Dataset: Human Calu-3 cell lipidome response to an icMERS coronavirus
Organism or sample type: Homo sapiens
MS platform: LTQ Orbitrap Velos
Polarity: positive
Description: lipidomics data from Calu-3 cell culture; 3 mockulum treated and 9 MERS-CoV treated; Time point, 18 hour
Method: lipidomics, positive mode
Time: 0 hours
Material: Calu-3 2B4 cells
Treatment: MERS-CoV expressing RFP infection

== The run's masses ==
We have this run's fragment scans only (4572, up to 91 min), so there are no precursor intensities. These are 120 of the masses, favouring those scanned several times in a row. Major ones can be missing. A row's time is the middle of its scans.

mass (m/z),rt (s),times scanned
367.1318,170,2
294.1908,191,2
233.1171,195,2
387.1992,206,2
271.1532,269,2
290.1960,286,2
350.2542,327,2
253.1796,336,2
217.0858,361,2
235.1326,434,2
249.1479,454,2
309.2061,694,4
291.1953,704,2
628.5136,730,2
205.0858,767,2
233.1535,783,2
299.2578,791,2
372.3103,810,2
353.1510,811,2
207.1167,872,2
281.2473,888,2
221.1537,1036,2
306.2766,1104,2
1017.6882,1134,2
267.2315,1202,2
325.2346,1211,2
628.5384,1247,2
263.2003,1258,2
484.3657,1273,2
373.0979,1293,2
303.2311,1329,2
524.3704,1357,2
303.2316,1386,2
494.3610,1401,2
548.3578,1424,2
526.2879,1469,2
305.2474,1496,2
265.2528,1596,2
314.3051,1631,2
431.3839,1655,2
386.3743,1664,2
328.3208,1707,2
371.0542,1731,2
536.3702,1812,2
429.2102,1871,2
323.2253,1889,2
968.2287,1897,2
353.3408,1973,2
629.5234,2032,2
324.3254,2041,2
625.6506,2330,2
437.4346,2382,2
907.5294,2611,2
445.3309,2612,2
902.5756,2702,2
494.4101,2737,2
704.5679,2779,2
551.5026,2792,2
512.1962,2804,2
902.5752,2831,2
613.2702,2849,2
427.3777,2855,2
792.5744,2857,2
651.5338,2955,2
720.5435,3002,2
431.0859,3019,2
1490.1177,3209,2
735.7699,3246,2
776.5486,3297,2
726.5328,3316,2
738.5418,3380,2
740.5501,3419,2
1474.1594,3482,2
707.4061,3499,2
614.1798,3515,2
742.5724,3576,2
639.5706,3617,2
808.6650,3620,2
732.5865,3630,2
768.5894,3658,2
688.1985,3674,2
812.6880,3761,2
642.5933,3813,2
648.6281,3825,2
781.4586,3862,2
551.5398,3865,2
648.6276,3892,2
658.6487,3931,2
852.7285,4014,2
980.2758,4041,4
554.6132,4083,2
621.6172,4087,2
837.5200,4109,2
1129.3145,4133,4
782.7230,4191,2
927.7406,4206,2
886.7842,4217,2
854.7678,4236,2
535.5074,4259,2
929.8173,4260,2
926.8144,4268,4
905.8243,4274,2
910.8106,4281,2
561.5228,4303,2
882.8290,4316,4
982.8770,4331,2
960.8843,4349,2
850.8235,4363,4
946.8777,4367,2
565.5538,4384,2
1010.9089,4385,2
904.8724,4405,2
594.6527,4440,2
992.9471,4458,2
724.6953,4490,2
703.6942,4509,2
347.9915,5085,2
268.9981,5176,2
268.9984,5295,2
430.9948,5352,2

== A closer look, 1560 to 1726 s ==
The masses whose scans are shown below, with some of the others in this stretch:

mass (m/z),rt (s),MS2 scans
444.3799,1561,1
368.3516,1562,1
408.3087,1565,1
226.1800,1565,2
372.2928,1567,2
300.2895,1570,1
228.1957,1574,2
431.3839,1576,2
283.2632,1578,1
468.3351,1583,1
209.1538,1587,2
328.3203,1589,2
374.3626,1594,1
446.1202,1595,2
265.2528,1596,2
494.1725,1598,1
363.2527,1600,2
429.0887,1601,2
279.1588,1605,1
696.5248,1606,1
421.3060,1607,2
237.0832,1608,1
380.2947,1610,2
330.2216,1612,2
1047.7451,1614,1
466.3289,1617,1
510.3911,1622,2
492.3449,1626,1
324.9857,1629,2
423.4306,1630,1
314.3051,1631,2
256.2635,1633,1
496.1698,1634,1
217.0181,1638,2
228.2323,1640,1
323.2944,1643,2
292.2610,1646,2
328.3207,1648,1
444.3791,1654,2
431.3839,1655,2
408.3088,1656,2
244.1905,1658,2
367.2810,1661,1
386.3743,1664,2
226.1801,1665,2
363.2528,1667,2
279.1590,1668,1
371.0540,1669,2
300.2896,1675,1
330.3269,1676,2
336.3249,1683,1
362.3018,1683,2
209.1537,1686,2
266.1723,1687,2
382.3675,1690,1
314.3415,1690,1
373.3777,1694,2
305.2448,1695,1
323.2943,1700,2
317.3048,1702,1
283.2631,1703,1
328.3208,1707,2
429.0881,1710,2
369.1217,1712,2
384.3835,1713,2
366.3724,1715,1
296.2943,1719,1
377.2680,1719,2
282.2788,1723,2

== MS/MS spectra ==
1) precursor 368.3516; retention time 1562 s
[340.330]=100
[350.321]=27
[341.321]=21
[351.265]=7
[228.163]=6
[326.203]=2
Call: Ion formula probably C23H46NO2+. A better scan would help confirm this. Some main peaks are unassigned, so the spectrum may be mixed.

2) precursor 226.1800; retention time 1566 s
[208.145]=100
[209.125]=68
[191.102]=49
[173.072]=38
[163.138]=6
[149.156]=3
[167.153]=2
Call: The ion is C13H24NO2+. A better scan would help confirm this. Some main peaks are unassigned, so the spectrum may be mixed.

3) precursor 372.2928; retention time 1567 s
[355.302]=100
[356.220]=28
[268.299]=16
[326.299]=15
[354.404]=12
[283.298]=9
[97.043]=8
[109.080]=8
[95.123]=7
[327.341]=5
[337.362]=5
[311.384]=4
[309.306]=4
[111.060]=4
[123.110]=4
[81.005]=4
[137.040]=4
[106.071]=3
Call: The ion is C21H42NO2S+. A better scan would help confirm this.

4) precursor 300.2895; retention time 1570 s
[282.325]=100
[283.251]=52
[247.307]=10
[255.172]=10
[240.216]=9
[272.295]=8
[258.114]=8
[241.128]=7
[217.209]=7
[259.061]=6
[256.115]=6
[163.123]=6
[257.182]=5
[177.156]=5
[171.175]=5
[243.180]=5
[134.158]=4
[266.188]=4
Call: Ion formula probably C18H38NO2+.

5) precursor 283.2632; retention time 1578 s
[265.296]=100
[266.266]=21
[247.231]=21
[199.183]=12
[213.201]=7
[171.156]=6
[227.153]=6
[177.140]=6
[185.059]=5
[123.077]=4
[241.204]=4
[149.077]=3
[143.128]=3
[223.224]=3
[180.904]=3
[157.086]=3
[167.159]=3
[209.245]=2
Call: Ion formula probably C18H35O2+. A better scan would help confirm this. Some main peaks are unassigned, so the spectrum may be mixed.

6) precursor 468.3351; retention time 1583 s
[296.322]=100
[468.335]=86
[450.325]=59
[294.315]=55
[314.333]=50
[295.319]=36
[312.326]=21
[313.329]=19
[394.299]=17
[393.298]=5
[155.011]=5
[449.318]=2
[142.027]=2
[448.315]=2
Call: Ion formula probably C23H49NO6P+. The selected precursor is its M+2 isotope peak.

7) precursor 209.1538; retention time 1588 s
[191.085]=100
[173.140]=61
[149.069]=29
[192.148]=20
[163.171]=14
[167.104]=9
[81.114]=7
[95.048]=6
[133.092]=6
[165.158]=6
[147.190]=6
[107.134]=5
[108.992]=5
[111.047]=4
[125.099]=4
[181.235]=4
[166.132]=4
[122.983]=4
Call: The ion is C13H21O2+. A better scan would help confirm this. Some main peaks are unassigned, so the spectrum may be mixed.

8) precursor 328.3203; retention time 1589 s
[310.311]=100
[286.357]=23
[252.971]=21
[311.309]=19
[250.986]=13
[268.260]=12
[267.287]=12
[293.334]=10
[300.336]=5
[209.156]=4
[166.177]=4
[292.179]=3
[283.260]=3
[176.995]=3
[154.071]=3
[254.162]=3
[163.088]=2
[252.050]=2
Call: The ion is C20H42NO2+.

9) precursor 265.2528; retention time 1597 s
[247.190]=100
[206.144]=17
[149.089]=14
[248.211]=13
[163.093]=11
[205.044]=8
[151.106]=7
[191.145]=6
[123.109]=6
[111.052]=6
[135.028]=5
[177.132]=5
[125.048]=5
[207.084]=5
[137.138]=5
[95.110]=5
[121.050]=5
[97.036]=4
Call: The ion is C18H33O+. A better scan would help confirm this. Some main peaks are unassigned, so the spectrum may be mixed.

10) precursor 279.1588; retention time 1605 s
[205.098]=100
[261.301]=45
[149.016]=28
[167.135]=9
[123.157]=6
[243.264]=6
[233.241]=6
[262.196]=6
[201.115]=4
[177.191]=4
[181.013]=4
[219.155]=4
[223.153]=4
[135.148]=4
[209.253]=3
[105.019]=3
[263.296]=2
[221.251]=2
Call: The ion is C16H23O4+. A better scan would help confirm this. Some main peaks are unassigned, so the spectrum may be mixed.

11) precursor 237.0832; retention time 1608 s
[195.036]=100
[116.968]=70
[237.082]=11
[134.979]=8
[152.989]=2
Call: Likely inorganic or metal-containing ion.

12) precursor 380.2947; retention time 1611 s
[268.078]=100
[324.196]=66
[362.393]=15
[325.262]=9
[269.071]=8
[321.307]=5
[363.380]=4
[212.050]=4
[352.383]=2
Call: The ion is C26H38NO+. A better scan would help confirm this.

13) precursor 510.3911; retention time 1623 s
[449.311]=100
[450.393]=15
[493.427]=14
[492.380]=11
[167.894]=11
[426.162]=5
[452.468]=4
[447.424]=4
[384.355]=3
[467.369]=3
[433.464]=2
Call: The ion is C26H57NO6P+. A better scan would help confirm this. Some main peaks are unassigned, so the spectrum may be mixed.

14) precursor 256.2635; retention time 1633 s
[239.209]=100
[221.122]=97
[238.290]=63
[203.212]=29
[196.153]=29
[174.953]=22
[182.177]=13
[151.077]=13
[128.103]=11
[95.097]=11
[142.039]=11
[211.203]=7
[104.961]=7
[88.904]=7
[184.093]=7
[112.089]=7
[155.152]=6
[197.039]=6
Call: Ion formula probably C16H34NO+. A better scan would help confirm this.

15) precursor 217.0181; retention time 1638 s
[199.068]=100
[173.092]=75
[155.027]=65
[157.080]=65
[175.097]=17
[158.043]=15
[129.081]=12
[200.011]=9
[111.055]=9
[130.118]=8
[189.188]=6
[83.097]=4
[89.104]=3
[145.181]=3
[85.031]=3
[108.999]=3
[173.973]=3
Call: No confident formula. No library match.

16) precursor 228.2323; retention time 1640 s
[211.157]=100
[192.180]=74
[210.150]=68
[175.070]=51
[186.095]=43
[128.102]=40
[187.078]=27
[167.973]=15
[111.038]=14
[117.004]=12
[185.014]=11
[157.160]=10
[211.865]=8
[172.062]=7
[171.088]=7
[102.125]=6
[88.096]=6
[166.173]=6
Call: Ion formula probably C14H30NO+. A better scan would help confirm this.

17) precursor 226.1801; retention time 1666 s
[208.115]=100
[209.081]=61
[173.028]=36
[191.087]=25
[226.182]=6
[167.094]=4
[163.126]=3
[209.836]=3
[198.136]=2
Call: The ion is C13H24NO2+. A better scan would help confirm this. Some main peaks are unassigned, so the spectrum may be mixed.

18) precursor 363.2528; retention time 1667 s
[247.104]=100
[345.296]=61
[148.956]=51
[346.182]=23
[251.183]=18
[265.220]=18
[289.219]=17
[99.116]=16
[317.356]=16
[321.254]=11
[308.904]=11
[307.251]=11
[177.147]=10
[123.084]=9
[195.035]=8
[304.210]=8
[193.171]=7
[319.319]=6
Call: The ion is C22H35O4+. A better scan would help confirm this.

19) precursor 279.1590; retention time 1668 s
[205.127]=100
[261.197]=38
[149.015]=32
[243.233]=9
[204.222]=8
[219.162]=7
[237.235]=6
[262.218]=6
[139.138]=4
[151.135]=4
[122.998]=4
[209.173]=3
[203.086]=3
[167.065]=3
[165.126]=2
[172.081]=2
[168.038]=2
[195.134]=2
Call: Ion formula probably C16H23O4+. A better scan would help confirm this. Some main peaks are unassigned, so the spectrum may be mixed.

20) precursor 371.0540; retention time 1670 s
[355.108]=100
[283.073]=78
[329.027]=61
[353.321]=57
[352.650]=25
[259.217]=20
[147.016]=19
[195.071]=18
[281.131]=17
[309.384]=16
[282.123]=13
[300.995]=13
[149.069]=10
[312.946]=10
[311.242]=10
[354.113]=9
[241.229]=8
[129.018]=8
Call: Likely metal adduct ion. A better scan would help confirm this.

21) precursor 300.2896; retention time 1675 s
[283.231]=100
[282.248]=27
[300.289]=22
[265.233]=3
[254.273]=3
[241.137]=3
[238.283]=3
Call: The ion is C18H38NO2+. A better scan would help confirm this. Some main peaks are unassigned, so the spectrum may be mixed.

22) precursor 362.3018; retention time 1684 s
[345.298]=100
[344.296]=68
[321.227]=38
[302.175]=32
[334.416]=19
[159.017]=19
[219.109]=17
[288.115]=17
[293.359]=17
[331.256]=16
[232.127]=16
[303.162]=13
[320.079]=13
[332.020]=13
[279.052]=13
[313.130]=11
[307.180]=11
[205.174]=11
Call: Ion formula probably C21H41NNaO2+. This ion alone may not settle the call.

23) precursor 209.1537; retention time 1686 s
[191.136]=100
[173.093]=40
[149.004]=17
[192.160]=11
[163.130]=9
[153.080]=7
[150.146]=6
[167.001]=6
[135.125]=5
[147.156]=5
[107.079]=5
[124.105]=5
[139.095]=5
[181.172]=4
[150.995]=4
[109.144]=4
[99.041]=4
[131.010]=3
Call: The ion is C13H21O2+. A better scan would help confirm this. Some main peaks are unassigned, so the spectrum may be mixed.

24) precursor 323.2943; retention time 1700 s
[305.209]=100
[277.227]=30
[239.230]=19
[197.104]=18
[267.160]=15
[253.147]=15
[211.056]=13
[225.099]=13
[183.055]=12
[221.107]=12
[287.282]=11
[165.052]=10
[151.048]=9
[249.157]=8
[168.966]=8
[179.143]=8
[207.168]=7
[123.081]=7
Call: The ion is C21H39O2+. A better scan would help confirm this. Some main peaks are unassigned, so the spectrum may be mixed.

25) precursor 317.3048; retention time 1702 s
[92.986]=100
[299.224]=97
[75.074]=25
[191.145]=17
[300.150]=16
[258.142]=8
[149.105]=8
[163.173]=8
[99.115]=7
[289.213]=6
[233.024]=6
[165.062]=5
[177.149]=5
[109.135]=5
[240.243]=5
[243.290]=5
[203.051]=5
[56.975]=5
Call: Ion formula probably C19H41O3+. A better scan would help confirm this. Some main peaks are unassigned, so the spectrum may be mixed.

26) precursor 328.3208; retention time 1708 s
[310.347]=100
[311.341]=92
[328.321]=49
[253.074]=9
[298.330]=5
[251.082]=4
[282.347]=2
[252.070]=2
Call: Ion formula probably C20H42NO2+. Some main peaks are unassigned, so the spectrum may be mixed.

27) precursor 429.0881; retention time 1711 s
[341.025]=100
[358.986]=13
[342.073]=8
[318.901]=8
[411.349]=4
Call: Likely siloxane background ion. A better scan would help confirm this.

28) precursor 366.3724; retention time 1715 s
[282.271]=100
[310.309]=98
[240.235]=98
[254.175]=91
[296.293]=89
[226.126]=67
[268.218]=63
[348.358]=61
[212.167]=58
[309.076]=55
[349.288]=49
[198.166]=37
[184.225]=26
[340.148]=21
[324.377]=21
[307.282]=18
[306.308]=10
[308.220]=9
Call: Ion formula probably C24H48NO+. Some main peaks are unassigned, so the spectrum may be mixed.

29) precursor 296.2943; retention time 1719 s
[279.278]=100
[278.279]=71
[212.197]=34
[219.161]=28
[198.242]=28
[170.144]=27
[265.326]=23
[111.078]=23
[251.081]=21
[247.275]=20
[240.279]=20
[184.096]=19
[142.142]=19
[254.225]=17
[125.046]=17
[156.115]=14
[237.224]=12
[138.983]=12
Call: Ion formula probably C19H38NO+.

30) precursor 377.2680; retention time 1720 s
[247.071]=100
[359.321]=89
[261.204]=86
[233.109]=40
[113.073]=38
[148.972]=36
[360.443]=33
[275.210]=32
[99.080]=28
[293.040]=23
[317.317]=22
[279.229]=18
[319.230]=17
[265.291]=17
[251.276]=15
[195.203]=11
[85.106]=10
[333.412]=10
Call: Ion formula probably C23H37O4+. A better scan would help confirm this. Some main peaks are unassigned, so the spectrum may be mixed.

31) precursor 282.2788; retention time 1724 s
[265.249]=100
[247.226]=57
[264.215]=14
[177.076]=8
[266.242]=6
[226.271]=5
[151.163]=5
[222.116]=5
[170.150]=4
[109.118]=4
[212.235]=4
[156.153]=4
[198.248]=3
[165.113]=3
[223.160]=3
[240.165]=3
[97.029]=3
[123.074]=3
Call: Ion formula probably C18H36NO+.

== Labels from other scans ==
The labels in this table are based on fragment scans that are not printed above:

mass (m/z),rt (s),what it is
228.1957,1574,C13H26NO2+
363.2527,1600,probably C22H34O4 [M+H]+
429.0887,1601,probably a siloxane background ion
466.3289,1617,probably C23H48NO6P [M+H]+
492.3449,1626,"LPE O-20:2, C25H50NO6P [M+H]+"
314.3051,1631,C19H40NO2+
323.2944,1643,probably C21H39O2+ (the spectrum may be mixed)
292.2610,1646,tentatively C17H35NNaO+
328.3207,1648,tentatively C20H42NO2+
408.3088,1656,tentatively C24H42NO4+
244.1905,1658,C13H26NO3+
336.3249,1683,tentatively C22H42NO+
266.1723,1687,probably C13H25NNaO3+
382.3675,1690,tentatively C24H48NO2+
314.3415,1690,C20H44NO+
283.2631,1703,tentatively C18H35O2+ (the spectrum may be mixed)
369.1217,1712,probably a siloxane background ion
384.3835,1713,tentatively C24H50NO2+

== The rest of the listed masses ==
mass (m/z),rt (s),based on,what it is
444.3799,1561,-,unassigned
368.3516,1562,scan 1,tentatively C23H46NO2+ (the spectrum may be mixed)
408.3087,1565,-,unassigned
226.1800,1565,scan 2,probably C13H24NO2+ (the spectrum may be mixed)
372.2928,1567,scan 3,probably C21H42NO2S+
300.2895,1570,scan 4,tentatively C18H38NO2+
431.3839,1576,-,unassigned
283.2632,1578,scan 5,tentatively C18H35O2+ (the spectrum may be mixed)
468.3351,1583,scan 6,perhaps an isotope peak of C23H49NO6P+
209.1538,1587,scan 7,probably C13H21O2+ (the spectrum may be mixed)
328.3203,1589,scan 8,probably C20H42NO2+
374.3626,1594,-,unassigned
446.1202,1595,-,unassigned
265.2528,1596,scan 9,probably C18H33O+ (the spectrum may be mixed)
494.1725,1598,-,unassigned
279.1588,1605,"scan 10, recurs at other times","probably C16H23O4+ (the spectrum may be mixed) (perhaps background, or a peak's tail)"
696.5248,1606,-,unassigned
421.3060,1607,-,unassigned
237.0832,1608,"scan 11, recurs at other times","probably an inorganic or metal-containing ion (perhaps background, or a peak's tail)"
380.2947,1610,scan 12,probably C26H38NO+
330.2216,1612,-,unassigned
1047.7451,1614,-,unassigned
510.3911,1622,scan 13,probably C26H57NO6P+ (the spectrum may be mixed)
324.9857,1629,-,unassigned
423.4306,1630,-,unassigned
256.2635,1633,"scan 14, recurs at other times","tentatively C16H34NO+ (perhaps background, or a peak's tail)"
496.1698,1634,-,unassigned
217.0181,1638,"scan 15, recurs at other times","unassigned (perhaps background, or a peak's tail)"
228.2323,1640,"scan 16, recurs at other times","tentatively C14H30NO+ (perhaps background, or a peak's tail)"
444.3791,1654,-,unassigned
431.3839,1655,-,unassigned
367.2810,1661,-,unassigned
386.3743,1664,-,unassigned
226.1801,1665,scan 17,probably C13H24NO2+ (the spectrum may be mixed)
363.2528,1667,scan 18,probably C22H35O4+
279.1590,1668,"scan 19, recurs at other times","tentatively C16H23O4+ (the spectrum may be mixed) (perhaps background, or a peak's tail)"
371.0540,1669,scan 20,probably a metal adduct ion
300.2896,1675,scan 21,probably C18H38NO2+ (the spectrum may be mixed)
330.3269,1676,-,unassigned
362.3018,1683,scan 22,tentatively C21H41NNaO2+
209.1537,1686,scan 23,probably C13H21O2+ (the spectrum may be mixed)
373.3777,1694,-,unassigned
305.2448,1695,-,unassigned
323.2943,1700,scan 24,probably C21H39O2+ (the spectrum may be mixed)
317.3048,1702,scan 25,tentatively C19H41O3+ (the spectrum may be mixed)
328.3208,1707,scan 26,tentatively C20H42NO2+ (the spectrum may be mixed)
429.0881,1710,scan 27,probably a siloxane background ion
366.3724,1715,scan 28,tentatively C24H48NO+ (the spectrum may be mixed)
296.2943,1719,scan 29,tentatively C19H38NO+
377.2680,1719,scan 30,tentatively C23H37O4+ (the spectrum may be mixed)
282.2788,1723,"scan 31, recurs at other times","tentatively C18H36NO+ (perhaps background, or a peak's tail)"